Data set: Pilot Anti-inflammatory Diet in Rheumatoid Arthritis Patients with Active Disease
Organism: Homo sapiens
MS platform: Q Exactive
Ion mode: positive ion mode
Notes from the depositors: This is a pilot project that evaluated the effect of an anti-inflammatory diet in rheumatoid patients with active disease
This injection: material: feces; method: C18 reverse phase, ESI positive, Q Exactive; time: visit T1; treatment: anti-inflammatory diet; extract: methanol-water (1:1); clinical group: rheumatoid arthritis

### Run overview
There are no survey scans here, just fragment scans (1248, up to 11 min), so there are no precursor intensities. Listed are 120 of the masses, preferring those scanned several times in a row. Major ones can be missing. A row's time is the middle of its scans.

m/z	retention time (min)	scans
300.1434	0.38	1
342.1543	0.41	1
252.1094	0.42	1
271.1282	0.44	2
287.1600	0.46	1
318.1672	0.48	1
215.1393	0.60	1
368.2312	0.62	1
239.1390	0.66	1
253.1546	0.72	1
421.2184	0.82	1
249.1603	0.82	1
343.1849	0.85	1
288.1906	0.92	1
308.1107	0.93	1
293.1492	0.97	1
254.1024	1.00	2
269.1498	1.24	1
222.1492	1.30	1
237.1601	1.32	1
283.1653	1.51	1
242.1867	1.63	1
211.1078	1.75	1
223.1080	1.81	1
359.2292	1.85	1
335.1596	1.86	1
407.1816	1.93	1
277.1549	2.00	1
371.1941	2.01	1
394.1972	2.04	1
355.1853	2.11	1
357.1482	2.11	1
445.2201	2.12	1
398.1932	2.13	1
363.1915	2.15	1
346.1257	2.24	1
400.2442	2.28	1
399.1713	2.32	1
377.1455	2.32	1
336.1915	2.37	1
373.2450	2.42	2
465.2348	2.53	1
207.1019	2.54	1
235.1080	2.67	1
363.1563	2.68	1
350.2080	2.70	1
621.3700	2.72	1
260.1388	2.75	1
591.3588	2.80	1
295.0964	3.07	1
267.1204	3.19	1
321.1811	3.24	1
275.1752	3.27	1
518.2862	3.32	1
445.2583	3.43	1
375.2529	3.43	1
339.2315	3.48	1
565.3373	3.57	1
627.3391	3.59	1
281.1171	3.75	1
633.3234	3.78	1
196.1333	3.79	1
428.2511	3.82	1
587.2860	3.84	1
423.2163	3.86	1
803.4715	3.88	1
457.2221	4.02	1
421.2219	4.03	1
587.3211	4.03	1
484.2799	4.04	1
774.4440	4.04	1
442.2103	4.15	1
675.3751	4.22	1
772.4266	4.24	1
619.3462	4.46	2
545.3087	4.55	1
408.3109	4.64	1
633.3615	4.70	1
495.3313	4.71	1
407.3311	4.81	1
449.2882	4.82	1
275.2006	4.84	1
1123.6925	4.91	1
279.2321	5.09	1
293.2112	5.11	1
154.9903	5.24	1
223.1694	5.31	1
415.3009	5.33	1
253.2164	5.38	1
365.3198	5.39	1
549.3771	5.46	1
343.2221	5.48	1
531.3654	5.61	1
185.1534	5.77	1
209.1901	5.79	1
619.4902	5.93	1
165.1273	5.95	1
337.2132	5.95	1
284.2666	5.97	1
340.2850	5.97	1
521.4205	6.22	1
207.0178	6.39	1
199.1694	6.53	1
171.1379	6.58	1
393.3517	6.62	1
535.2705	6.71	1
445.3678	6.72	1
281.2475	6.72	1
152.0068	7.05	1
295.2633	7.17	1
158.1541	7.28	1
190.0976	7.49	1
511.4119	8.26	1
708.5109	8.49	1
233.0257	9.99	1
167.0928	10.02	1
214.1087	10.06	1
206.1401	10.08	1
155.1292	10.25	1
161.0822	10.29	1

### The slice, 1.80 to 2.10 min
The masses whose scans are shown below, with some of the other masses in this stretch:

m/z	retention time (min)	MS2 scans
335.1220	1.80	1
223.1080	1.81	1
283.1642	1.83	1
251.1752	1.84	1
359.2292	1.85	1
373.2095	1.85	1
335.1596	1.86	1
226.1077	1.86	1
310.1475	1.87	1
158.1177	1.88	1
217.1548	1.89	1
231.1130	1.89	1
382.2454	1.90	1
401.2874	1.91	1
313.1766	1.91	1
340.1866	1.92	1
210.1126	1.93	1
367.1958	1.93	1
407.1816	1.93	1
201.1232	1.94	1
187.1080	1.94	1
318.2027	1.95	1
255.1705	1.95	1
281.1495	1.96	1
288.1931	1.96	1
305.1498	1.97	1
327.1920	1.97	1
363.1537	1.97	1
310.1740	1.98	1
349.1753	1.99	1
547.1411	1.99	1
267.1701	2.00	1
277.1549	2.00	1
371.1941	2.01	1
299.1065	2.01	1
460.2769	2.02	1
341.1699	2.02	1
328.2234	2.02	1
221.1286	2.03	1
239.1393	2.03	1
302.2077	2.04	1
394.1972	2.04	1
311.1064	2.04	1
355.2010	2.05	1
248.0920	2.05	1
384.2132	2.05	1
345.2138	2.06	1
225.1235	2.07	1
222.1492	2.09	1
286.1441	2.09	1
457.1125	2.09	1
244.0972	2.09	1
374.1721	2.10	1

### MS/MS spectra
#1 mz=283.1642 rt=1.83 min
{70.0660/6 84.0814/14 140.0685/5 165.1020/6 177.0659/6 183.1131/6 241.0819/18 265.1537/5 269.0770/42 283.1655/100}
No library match. No confident formula. Precursor loses H2O to 265.1537. Low-mass fragments fit 84.0814 C5H10N+. Often a marker: 84.0814 (lysine or pipecolate immonium); isomers are possible.

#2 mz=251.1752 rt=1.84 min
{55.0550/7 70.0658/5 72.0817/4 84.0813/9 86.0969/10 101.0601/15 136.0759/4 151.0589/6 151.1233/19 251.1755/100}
Ion formula probably C14H23N2O2+. Estimated probability 0.79.
Peak formulas, by exact mass: m/z 251.1755 precursor; m/z 151.1233 C9H15N2+; m/z 136.0759 C8H10NO+; m/z 101.0601 C5H9O2+; m/z 86.0969 C5H12N+; m/z 84.0813 C5H10N+; m/z 72.0817 C4H10N+; m/z 70.0658 C4H8N+; m/z 55.0550 C4H7+

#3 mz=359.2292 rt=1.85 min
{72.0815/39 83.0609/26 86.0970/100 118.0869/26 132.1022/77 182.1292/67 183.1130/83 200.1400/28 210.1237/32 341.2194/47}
Tentatively Gln-Val-Leu, CC(C)CC(NC(=O)C(NC(=O)C(N)CCC(N)=O)C(C)C)C(=O)O or a related isomer (C16H30N4O5, [M+H]+). Estimated probability 0.52.
Structure candidates for C16H30N4O5 [M+H]+, most likely first: 0.33 Gln-Val-Leu, CC(C)CC(NC(=O)C(NC(=O)C(N)CCC(N)=O)C(C)C)C(=O)O; 0.12 Gln-Val-Ile, CCC(C)C(NC(=O)C(NC(=O)C(N)CCC(N)=O)C(C)C)C(=O)O; 0.55 none of these
Peak formulas, by exact mass: m/z 341.2194 C16H29N4O4+ loss of H2O; m/z 210.1237 C10H16N3O2+; m/z 200.1400 C9H18N3O2+; m/z 183.1130 C9H15N2O2+; m/z 182.1292 C9H16N3O+; m/z 132.1022 C6H14NO2+; m/z 118.0869 C5H12NO2+; m/z 86.0970 C5H12N+; m/z 83.0609 C4H7N2+; m/z 72.0815 C4H10N+

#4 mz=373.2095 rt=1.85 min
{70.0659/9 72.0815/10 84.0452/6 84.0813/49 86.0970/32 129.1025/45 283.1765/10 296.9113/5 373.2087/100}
Ion formula probably C16H29N4O6+. Estimated probability 0.85.
Peak formulas, by exact mass: m/z 373.2087 precursor; m/z 283.1765 C13H23N4O3+ loss of C3H6O3; m/z 129.1025 C6H13N2O+; m/z 86.0970 C5H12N+; m/z 84.0813 C5H10N+; m/z 84.0452 C4H6NO+; m/z 72.0815 C4H10N+; m/z 70.0659 C4H8N+

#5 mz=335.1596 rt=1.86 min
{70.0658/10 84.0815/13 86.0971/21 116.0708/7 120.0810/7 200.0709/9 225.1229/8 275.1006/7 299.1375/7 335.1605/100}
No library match. Tentative formulas, best first: C17H23N2O5+, score 0.26. Low-mass fragments fit 120.0810 C8H10N+, 116.0708 C5H10NO2+, 86.0971 C5H12N+, 84.0815 C5H10N+, 70.0658 C4H8N+. Often a marker: 120.0810 (phenylalanine immonium), 86.0971 (leucine or isoleucine immonium), 84.0815 (lysine or pipecolate immonium); isomers are possible.

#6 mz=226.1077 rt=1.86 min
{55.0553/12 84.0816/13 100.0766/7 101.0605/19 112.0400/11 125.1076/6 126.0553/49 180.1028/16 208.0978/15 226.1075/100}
Likely formula C11H15NO4 ([M+H]+, ion C11H16NO4+). A better scan would help confirm this. Estimated probability 0.88.
Structure candidates for C11H15NO4 [M+H]+, most likely first: 0.15 5-(3-hydroxy-2-methyl-4-oxo-1-pyridinyl)pentanoic acid, Cc1c(O)c(=O)ccn1CCCCC(=O)O; 0.05 Cc1cc(O)cc(=O)n1CCCCC(=O)O (in silico); 0.80 none of these
Peak formulas, by exact mass: m/z 226.1075 precursor; m/z 208.0978 C11H14NO3+ loss of H2O; m/z 180.1028 C10H14NO2+ loss of CH2O2; m/z 126.0553 C6H8NO2+; m/z 112.0400 C5H6NO2+; m/z 101.0605 C5H9O2+; m/z 100.0766 C5H10NO+; m/z 84.0816 C5H10N+; m/z 55.0553 C4H7+

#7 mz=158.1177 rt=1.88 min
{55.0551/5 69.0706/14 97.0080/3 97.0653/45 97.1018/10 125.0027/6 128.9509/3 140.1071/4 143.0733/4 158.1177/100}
Ion formula C8H16NO2+; adduct and structure open. Estimated probability 1.00.
Peak formulas, by exact mass: m/z 158.1177 precursor; m/z 140.1071 C8H14NO+ loss of H2O; m/z 97.1018 C7H13+ loss of CH3NO2; m/z 97.0653 C6H9O+ loss of C2H7NO; m/z 69.0706 C5H9+ loss of C3H7NO2; m/z 55.0551 C4H7+

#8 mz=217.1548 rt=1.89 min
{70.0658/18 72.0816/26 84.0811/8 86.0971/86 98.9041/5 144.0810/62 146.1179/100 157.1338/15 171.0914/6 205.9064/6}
Likely formula C10H20N2O3 ([M+H]+, ion C10H21N2O3+). Estimated probability 0.95. Class: Carboxylic acids and derivatives.
Peak formulas, by exact mass: m/z 157.1338 C8H17N2O+ loss of C2H4O2; m/z 146.1179 C7H16NO2+ loss of C3H5NO; m/z 86.0971 C5H12N+; m/z 84.0811 C5H10N+; m/z 72.0816 C4H10N+; m/z 70.0658 C4H8N+

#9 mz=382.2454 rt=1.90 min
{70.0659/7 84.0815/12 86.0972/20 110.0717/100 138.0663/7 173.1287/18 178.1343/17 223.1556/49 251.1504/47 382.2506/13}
Likely formula C18H31N5O4 ([M+H]+, ion C18H32N5O4+). Estimated probability 0.97.
Structure candidates for C18H31N5O4 [M+H]+, most likely first: 0.16 CC(C)CC(NC(=O)C(CC(C)C)NC(=O)C(N)Cc1cnc[nH]1)C(=O)O; 0.08 CCC(C)C(NC(=O)C(CC(C)C)NC(=O)C(N)Cc1cnc[nH]1)C(=O)O; 0.08 CCC(C)C(NC(=O)C(NC(=O)C(N)Cc1cnc[nH]1)C(C)CC)C(=O)O; 0.06 CCC(C)C(NC(=O)C(N)Cc1cnc[nH]1)C(=O)NC(CC(C)C)C(=O)O; 0.62 none of these
Peak formulas, by exact mass: m/z 382.2506 precursor; m/z 251.1504 C12H19N4O2+; m/z 223.1556 C11H19N4O+; m/z 178.1343 C10H16N3+; m/z 173.1287 C8H17N2O2+; m/z 138.0663 C6H8N3O+; m/z 110.0717 C5H8N3+; m/z 86.0972 C5H12N+; m/z 84.0815 C5H10N+; m/z 70.0659 C4H8N+

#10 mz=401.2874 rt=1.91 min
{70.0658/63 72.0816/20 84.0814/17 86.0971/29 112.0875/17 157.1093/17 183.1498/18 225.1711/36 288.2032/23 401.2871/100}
Tentatively Arg-Ile-Ile, CCC(C)C(NC(=O)C(NC(=O)C(N)CCCN=C(N)N)C(C)CC)C(=O)O or a related isomer (C18H36N6O4, [M+H]+). Estimated probability 0.52.
Structure candidates for C18H36N6O4 [M+H]+, most likely first: 0.10 Arg-Ile-Ile, CCC(C)C(NC(=O)C(NC(=O)C(N)CCCN=C(N)N)C(C)CC)C(=O)O; 0.05 Arg-Leu-Leu, CC(C)CC(NC(=O)C(CC(C)C)NC(=O)C(N)CCCN=C(N)N)C(=O)O; 0.04 Arg-Leu-Ile, CCC(C)C(NC(=O)C(CC(C)C)NC(=O)C(N)CCCN=C(N)N)C(=O)O; 0.81 none of these
Peak formulas, by exact mass: m/z 401.2871 precursor; m/z 288.2032 C12H26N5O3+; m/z 225.1711 C11H21N4O+; m/z 183.1498 C10H19N2O+; m/z 157.1093 C6H13N4O+; m/z 112.0875 C5H10N3+; m/z 86.0971 C5H12N+; m/z 84.0814 C5H10N+; m/z 72.0816 C4H10N+; m/z 70.0658 C4H8N+

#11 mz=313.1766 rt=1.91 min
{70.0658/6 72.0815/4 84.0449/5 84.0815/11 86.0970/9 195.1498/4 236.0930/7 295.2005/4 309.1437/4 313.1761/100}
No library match. Tentative formulas, best first: C15H25N2O5+, score 0.34. Low-mass fragments fit 86.0970 C5H12N+, 84.0815 C5H10N+, 84.0449 C4H6NO+, 72.0815 C4H10N+, 70.0658 C4H8N+. Often a marker: 86.0970 (leucine or isoleucine immonium), 84.0815 (lysine or pipecolate immonium), 84.0449 (glutamate or glutamine fragment); isomers are possible.

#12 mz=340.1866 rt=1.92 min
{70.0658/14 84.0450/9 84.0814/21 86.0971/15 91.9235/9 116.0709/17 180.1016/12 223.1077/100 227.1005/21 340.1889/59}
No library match. Tentative formulas, best first: C16H26N3O5+, score 0.49. Low-mass fragments fit 116.0709 C5H10NO2+, 86.0971 C5H12N+, 84.0814 C5H10N+, 84.0450 C4H6NO+, 70.0658 C4H8N+. Often a marker: 84.0814 (lysine or pipecolate immonium); isomers are possible.

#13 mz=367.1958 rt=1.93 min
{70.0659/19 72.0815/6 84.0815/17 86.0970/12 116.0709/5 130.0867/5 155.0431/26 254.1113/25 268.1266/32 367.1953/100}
Likely formula C15H28N4O5 ([M+Na]+, ion C15H28N4NaO5+). Estimated probability 0.96.
Peak formulas, by exact mass: m/z 367.1953 precursor; m/z 254.1113 C9H17N3NaO4+; m/z 155.0431 C4H8N2NaO3+; m/z 130.0867 C6H12NO2+; m/z 116.0709 C5H10NO2+; m/z 86.0970 C5H12N+; m/z 84.0815 C5H10N+; m/z 72.0815 C4H10N+; m/z 70.0659 C4H8N+

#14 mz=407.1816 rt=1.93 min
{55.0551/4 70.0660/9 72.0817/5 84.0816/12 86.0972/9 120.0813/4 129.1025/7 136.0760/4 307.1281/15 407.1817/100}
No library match. No confident formula. Low-mass fragments fit 136.0760 C8H10NO+, 129.1025 C6H13N2O+, 120.0813 C8H10N+, 86.0972 C5H12N+, 84.0816 C5H10N+. Often a marker: 136.0760 (tyrosine immonium), 120.0813 (phenylalanine immonium), 86.0972 (leucine or isoleucine immonium); isomers are possible.

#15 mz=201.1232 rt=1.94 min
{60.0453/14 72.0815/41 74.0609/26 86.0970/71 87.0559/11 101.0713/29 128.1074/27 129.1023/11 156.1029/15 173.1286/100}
Likely formula C9H16N2O3 ([M+H]+, ion C9H17N2O3+). Estimated probability 0.85.
Structure candidates for C9H16N2O3 [M+H]+, most likely first: 0.26 Cyclo-(Ile-Ser), CCC(C)C1NC(=O)C(CO)NC1=O; 0.19 CC(C)CC1N=C(O)C(CO)N=C1O; 0.55 none of these
Peak formulas, by exact mass: m/z 173.1286 C8H17N2O2+ loss of CO; m/z 156.1029 C8H14NO2+ loss of CH3NO; m/z 129.1023 C6H13N2O+ loss of C3H4O2; m/z 128.1074 C7H14NO+ loss of C2H3NO2; m/z 101.0713 C4H9N2O+; m/z 87.0559 C3H7N2O+; m/z 86.0970 C5H12N+; m/z 74.0609 C3H8NO+; m/z 72.0815 C4H10N+; m/z 60.0453 C2H6NO+

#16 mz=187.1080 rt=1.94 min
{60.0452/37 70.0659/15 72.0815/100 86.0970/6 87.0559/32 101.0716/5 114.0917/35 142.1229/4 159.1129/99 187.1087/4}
Ion formula C8H15N2O3+; adduct and structure open. Estimated probability 1.00. Class: Carboxylic acids and derivatives.
Peak formulas, by exact mass: m/z 187.1087 precursor; m/z 159.1129 C7H15N2O2+ loss of CO; m/z 114.0917 C6H12NO+ loss of C2H3NO2; m/z 101.0716 C4H9N2O+ loss of C4H6O2; m/z 87.0559 C3H7N2O+; m/z 86.0970 C5H12N+; m/z 72.0815 C4H10N+; m/z 70.0659 C4H8N+; m/z 60.0452 C2H6NO+

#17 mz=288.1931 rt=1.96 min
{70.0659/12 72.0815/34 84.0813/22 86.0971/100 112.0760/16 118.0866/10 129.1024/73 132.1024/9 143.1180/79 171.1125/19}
Likely formula C13H25N3O4 ([M+H]+, ion C13H26N3O4+). Estimated probability 0.95.
Structure candidates for C13H25N3O4 [M+H]+, most likely first: 0.23 Gly-Ile-Val, CCC(C)C(NC(=O)CN)C(=O)NC(C(=O)O)C(C)C; 0.07 Gly-Leu-Val, CC(C)CC(NC(=O)CN)C(=O)NC(C(=O)O)C(C)C; 0.70 none of these
Peak formulas, by exact mass: m/z 171.1125 C8H15N2O2+; m/z 143.1180 C7H15N2O+; m/z 132.1024 C6H14NO2+; m/z 129.1024 C6H13N2O+; m/z 118.0866 C5H12NO2+; m/z 112.0760 C6H10NO+; m/z 86.0971 C5H12N+; m/z 84.0813 C5H10N+; m/z 72.0815 C4H10N+; m/z 70.0659 C4H8N+

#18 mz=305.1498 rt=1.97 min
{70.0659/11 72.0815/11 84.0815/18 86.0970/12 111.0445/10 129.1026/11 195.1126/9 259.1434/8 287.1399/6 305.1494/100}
Ion formula C16H21N2O4+; adduct and structure open. Estimated probability 0.95.
Peak formulas, by exact mass: m/z 305.1494 precursor; m/z 287.1399 C16H19N2O3+ loss of H2O; m/z 195.1126 C10H15N2O2+; m/z 129.1026 C6H13N2O+; m/z 111.0445 C6H7O2+; m/z 86.0970 C5H12N+; m/z 84.0815 C5H10N+; m/z 72.0815 C4H10N+; m/z 70.0659 C4H8N+

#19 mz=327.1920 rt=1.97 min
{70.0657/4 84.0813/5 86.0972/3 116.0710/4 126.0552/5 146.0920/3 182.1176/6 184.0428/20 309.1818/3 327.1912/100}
Ion formula probably C16H27N2O5+. This spectrum alone may not be enough to confirm it. Estimated probability 0.57.
Structure candidates for C16H26N2O5 [M+H]+, most likely first: 0.23 CC(C)(C)OC(=O)N1CCCC(C(=O)N2CCCC2C(=O)O)C1; 0.77 none of these
Peak formulas, by exact mass: m/z 327.1912 precursor; m/z 309.1818 C16H25N2O4+ loss of H2O; m/z 182.1176 C10H16NO2+; m/z 126.0552 C6H8NO2+; m/z 116.0710 C5H10NO2+; m/z 86.0972 C5H12N+; m/z 84.0813 C5H10N+; m/z 70.0657 C4H8N+

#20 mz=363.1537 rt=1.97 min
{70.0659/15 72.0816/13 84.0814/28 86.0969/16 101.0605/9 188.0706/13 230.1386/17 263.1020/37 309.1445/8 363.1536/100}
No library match. No confident formula. Low-mass fragments fit 101.0605 C5H9O2+, 86.0969 C5H12N+, 84.0814 C5H10N+, 72.0816 C4H10N+, 70.0659 C4H8N+. Often a marker: 86.0969 (leucine or isoleucine immonium), 84.0814 (lysine or pipecolate immonium), 70.0659 (proline immonium); isomers are possible.

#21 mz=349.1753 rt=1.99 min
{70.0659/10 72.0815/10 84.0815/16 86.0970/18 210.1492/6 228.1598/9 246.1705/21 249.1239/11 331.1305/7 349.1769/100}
Ion formula probably C18H25N2O5+. A better scan would help confirm this. Estimated probability 0.81.
Peak formulas, by exact mass: m/z 349.1769 precursor; m/z 249.1239 C13H17N2O3+; m/z 228.1598 C12H22NO3+; m/z 210.1492 C12H20NO2+; m/z 86.0970 C5H12N+; m/z 84.0815 C5H10N+; m/z 72.0815 C4H10N+; m/z 70.0659 C4H8N+

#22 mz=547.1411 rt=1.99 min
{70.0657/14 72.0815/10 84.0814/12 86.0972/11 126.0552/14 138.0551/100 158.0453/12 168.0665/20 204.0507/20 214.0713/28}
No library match. No confident formula. Low-mass fragments fit 168.0665 C8H10NO3+, 158.0453 C6H8NO4+, 138.0551 C7H8NO2+, 126.0552 C6H8NO2+, 86.0972 C5H12N+, 84.0814 C5H10N+, 72.0815 C4H10N+, 70.0657 C4H8N+.

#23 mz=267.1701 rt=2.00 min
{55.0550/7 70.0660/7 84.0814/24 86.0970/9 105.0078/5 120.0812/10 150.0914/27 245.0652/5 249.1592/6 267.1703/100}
Ion formula C14H23N2O3+; adduct and structure open. Estimated probability 0.97.
Peak formulas, by exact mass: m/z 267.1703 precursor; m/z 150.0914 C9H12NO+; m/z 120.0812 C8H10N+; m/z 86.0970 C5H12N+; m/z 84.0814 C5H10N+; m/z 70.0660 C4H8N+; m/z 55.0550 C4H7+

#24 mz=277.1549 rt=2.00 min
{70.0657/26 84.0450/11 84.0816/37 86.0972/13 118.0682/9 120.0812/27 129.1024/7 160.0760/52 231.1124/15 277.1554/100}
Likely formula C15H20N2O3 ([M+H]+, ion C15H21N2O3+). Estimated probability 0.81.
Peak formulas, by exact mass: m/z 277.1554 precursor; m/z 160.0760 C10H10NO+; m/z 129.1024 C6H13N2O+; m/z 120.0812 C8H10N+; m/z 86.0972 C5H12N+; m/z 84.0816 C5H10N+; m/z 84.0450 C4H6NO+; m/z 70.0657 C4H8N+

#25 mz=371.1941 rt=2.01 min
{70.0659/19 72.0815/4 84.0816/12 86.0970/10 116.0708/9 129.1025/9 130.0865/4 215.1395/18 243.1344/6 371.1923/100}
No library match. Tentative formulas, best first: C19H28N2NaO4+, score 0.11. Low-mass fragments fit 130.0865 C6H12NO2+, 129.1025 C6H13N2O+, 116.0708 C5H10NO2+, 86.0970 C5H12N+, 84.0816 C5H10N+, 72.0815 C4H10N+, 70.0659 C4H8N+. Often a marker: 86.0970 (leucine or isoleucine immonium), 84.0816 (lysine or pipecolate immonium), 70.0659 (proline immonium); isomers are possible.

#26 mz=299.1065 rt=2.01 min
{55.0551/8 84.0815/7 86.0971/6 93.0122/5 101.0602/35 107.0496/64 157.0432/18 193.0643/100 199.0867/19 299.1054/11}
Likely formula C13H18N2O4S ([M+H]+, ion C13H19N2O4S+). Estimated probability 0.76.
Peak formulas, by exact mass: m/z 299.1054 precursor; m/z 199.0867 C12H11N2O+; m/z 193.0643 C6H13N2O3S+; m/z 157.0432 C6H9N2OS+; m/z 107.0496 C7H7O+; m/z 101.0602 C5H9O2+; m/z 86.0971 C5H12N+; m/z 84.0815 C5H10N+; m/z 55.0551 C4H7+

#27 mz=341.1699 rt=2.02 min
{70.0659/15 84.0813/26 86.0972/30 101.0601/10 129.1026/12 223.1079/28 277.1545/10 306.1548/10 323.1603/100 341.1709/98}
Ion formula probably C16H25N2O6+. A better scan would help confirm this. Estimated probability 0.74.
Peak formulas, by exact mass: m/z 341.1709 precursor; m/z 323.1603 C16H23N2O5+ loss of H2O; m/z 223.1079 C11H15N2O3+; m/z 129.1026 C6H13N2O+; m/z 101.0601 C5H9O2+; m/z 86.0972 C5H12N+; m/z 84.0813 C5H10N+; m/z 70.0659 C4H8N+

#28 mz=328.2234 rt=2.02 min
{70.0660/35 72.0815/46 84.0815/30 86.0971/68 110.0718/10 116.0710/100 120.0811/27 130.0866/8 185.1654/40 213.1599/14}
Likely formula C16H29N3O4 ([M+H]+, ion C16H30N3O4+). Estimated probability 0.94.
Structure candidates for C16H29N3O4 [M+H]+, most likely first: 0.10 Ile-Val-Pro, CCC(C)C(N)C(=O)NC(C(=O)N1CCCC1C(=O)O)C(C)C; 0.08 Val-Ile-Pro, CCC(C)C(NC(=O)C(N)C(C)C)C(=O)N1CCCC1C(=O)O; 0.06 Leu-Val-Pro, CC(C)CC(N)C(=O)NC(C(=O)N1CCCC1C(=O)O)C(C)C; 0.04 Val-Leu-Pro, CC(C)CC(NC(=O)C(N)C(C)C)C(=O)N1CCCC1C(=O)O; 0.72 none of these
Peak formulas, by exact mass: m/z 213.1599 C11H21N2O2+; m/z 185.1654 C10H21N2O+; m/z 130.0866 C6H12NO2+; m/z 120.0811 C8H10N+; m/z 116.0710 C5H10NO2+; m/z 110.0718 C5H8N3+; m/z 86.0971 C5H12N+; m/z 84.0815 C5H10N+; m/z 72.0815 C4H10N+; m/z 70.0660 C4H8N+

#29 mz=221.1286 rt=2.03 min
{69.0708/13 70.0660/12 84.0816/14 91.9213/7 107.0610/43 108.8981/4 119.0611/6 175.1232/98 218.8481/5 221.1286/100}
Ion formula C12H17N2O2+; adduct and structure open. Estimated probability 0.99.
Peak formulas, by exact mass: m/z 221.1286 precursor; m/z 175.1232 C11H15N2+ loss of CH2O2; m/z 119.0611 C7H7N2+; m/z 107.0610 C6H7N2+; m/z 84.0816 C5H10N+; m/z 70.0660 C4H8N+; m/z 69.0708 C5H9+

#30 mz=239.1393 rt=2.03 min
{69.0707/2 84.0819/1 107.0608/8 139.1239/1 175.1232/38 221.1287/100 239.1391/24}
Likely formula C12H18N2O3 ([M+H]+, ion C12H19N2O3+). Estimated probability 0.96. Class: Carboxylic acids and derivatives.
Peak formulas, by exact mass: m/z 239.1391 precursor; m/z 221.1287 C12H17N2O2+ loss of H2O; m/z 175.1232 C11H15N2+ loss of CH2O2 + H2O; m/z 107.0608 C6H7N2+

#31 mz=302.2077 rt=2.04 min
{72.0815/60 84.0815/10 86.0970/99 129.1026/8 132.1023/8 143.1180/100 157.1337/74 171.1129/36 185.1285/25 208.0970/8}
Likely formula C14H27N3O4 ([M+H]+, ion C14H28N3O4+). Estimated probability 0.97.
Structure candidates for C14H27N3O4 [M+H]+, most likely first: 0.17 Ala-Val-Ile, CCC(C)C(NC(=O)C(NC(=O)C(C)N)C(C)C)C(=O)O; 0.12 Ala-Val-Leu, CC(C)CC(NC(=O)C(NC(=O)C(C)N)C(C)C)C(=O)O; 0.71 none of these
Peak formulas, by exact mass: m/z 185.1285 C9H17N2O2+; m/z 171.1129 C8H15N2O2+; m/z 157.1337 C8H17N2O+; m/z 143.1180 C7H15N2O+; m/z 132.1023 C6H14NO2+; m/z 129.1026 C6H13N2O+; m/z 86.0970 C5H12N+; m/z 84.0815 C5H10N+; m/z 72.0815 C4H10N+

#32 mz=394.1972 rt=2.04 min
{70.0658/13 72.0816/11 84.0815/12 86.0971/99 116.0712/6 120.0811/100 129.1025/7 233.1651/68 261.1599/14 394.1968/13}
Tentatively Ile-Phe-Asp, CCC(C)C(N)C(=O)NC(Cc1ccccc1)C(=O)NC(CC(=O)O)C(=O)O or a related isomer (C19H27N3O6, [M+H]+). Estimated probability 0.51.
Peak formulas, by exact mass: m/z 394.1968 precursor; m/z 261.1599 C15H21N2O2+; m/z 233.1651 C14H21N2O+; m/z 129.1025 C6H13N2O+; m/z 120.0811 C8H10N+; m/z 116.0712 C5H10NO2+; m/z 86.0971 C5H12N+; m/z 84.0815 C5H10N+; m/z 72.0816 C4H10N+; m/z 70.0658 C4H8N+

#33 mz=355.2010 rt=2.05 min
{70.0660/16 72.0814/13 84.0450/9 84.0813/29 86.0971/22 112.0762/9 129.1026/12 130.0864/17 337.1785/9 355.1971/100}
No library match. Tentative formulas, best first: C21H27N2O3+, score 0.20. Low-mass fragments fit 130.0864 C6H12NO2+, 129.1026 C6H13N2O+, 112.0762 C6H10NO+, 86.0971 C5H12N+, 84.0813 C5H10N+, 84.0450 C4H6NO+, 72.0814 C4H10N+, 70.0660 C4H8N+. Often a marker: 86.0971 (leucine or isoleucine immonium), 84.0813 (lysine or pipecolate immonium), 84.0450 (glutamate or glutamine fragment); isomers are possible.

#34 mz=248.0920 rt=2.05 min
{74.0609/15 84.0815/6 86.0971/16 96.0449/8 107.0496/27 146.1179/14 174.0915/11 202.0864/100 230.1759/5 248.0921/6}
Ion formula probably C13H14NO4+. Estimated probability 0.78.
Peak formulas, by exact mass: m/z 248.0921 precursor; m/z 202.0864 C12H12NO2+ loss of CH2O2; m/z 174.0915 C11H12NO+ loss of C2H2O3; m/z 107.0496 C7H7O+; m/z 96.0449 C5H6NO+; m/z 84.0815 C5H10N+; m/z 74.0609 C3H8NO+

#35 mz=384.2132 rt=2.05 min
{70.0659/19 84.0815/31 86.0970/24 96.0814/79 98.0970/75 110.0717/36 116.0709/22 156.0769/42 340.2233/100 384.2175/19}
Ion formula probably C18H30N3O6+. This ion alone may not settle the call. Estimated probability 0.90.
Peak formulas, by exact mass: m/z 384.2175 precursor; m/z 340.2233 C17H30N3O4+ loss of CO2; m/z 156.0769 C6H10N3O2+; m/z 116.0709 C5H10NO2+; m/z 110.0717 C5H8N3+; m/z 98.0970 C6H12N+; m/z 96.0814 C6H10N+; m/z 86.0970 C5H12N+; m/z 84.0815 C5H10N+; m/z 70.0659 C4H8N+

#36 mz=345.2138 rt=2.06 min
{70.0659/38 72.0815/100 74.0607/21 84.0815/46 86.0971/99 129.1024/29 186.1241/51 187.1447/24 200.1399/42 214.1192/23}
Likely formula C15H28N4O5 ([M+H]+, ion C15H29N4O5+). Estimated probability 0.96.
Structure candidates for C15H28N4O5 [M+H]+, most likely first: 0.16 Asn-Val-Ile, CCC(C)C(NC(=O)C(NC(=O)C(N)CC(N)=O)C(C)C)C(=O)O; 0.06 Asn-Val-Leu, CC(C)CC(NC(=O)C(NC(=O)C(N)CC(N)=O)C(C)C)C(=O)O; 0.78 none of these
Peak formulas, by exact mass: m/z 214.1192 C9H16N3O3+; m/z 200.1399 C9H18N3O2+; m/z 187.1447 C9H19N2O2+; m/z 186.1241 C8H16N3O2+; m/z 129.1024 C6H13N2O+; m/z 86.0971 C5H12N+; m/z 84.0815 C5H10N+; m/z 74.0607 C3H8NO+; m/z 72.0815 C4H10N+; m/z 70.0659 C4H8N+

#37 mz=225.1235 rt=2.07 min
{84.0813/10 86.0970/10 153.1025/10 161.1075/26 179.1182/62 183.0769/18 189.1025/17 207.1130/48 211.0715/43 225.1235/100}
Likely formula C11H16N2O3 ([M+H]+, ion C11H17N2O3+). Estimated probability 0.78.
Peak formulas, by exact mass: m/z 225.1235 precursor; m/z 207.1130 C11H15N2O2+ loss of H2O; m/z 189.1025 C11H13N2O+ loss of 2 H2O; m/z 183.0769 C8H11N2O3+ loss of C3H6; m/z 179.1182 C10H15N2O+ loss of CH2O2; m/z 161.1075 C10H13N2+ loss of CH2O2 + H2O; m/z 153.1025 C8H13N2O+ loss of C3H4O2; m/z 86.0970 C5H12N+; m/z 84.0813 C5H10N+

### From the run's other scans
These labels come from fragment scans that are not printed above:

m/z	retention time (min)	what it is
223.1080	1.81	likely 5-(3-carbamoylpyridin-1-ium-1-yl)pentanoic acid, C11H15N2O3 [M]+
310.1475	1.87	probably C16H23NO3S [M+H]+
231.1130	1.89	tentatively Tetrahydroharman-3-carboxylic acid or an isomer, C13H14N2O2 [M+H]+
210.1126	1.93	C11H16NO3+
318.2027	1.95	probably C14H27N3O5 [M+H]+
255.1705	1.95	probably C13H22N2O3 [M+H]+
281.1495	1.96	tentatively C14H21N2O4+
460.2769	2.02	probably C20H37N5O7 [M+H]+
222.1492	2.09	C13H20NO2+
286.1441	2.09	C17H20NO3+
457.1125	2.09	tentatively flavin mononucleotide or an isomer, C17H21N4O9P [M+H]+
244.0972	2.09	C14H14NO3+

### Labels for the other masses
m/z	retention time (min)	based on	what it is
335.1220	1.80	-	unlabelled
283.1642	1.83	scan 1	unlabelled
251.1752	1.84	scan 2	tentatively C14H23N2O2+
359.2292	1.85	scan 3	tentatively Gln-Val-Leu or an isomer, C16H30N4O5 [M+H]+
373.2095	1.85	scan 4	tentatively C16H29N4O6+
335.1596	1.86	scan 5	unlabelled
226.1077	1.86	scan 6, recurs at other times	probably C11H15NO4 [M+H]+ (perhaps background, or a peak's tail)
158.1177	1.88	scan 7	C8H16NO2+
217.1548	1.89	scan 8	probably C10H20N2O3 [M+H]+
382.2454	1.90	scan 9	probably C18H31N5O4 [M+H]+
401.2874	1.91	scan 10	tentatively Arg-Ile-Ile or an isomer, C18H36N6O4 [M+H]+
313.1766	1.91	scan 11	unlabelled
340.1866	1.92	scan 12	unlabelled
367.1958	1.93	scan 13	probably C15H28N4O5 [M+Na]+
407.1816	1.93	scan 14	unlabelled
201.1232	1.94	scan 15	probably C9H16N2O3 [M+H]+
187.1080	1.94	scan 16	C8H15N2O3+
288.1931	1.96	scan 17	probably C13H25N3O4 [M+H]+
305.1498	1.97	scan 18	C16H21N2O4+
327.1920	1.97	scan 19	tentatively C16H27N2O5+
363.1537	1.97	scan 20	unlabelled
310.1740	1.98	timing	probably [M+Na]+ of the molecule that gives 288.1931 (C13H25N3O4)
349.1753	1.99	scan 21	tentatively C18H25N2O5+
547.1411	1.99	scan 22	unlabelled
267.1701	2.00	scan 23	C14H23N2O3+
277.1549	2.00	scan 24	probably C15H20N2O3 [M+H]+
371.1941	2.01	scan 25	unlabelled
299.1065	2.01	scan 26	probably C13H18N2O4S [M+H]+
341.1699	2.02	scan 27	tentatively C16H25N2O6+
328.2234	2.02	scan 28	probably C16H29N3O4 [M+H]+
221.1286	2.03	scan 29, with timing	probably [M+H-H2O]+ of the molecule that gives 239.1393 (C12H18N2O3)
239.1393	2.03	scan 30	probably C12H18N2O3 [M+H]+
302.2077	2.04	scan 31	probably C14H27N3O4 [M+H]+
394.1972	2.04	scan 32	tentatively Ile-Phe-Asp or an isomer, C19H27N3O6 [M+H]+
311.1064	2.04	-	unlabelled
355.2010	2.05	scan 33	unlabelled
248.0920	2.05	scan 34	tentatively C13H14NO4+
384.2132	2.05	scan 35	tentatively C18H30N3O6+
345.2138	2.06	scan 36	probably C15H28N4O5 [M+H]+
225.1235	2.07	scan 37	probably C11H16N2O3 [M+H]+
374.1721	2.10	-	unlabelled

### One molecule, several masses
- At 1.96 min, 2 masses probably come from one molecule, C13H25N3O4: 288.1931 [M+H]+ and 310.1740 [M+Na]+.
- At 2.03 min, 2 masses probably come from one molecule, C12H18N2O3: 239.1393 [M+H]+ and 221.1286 [M+H-H2O]+.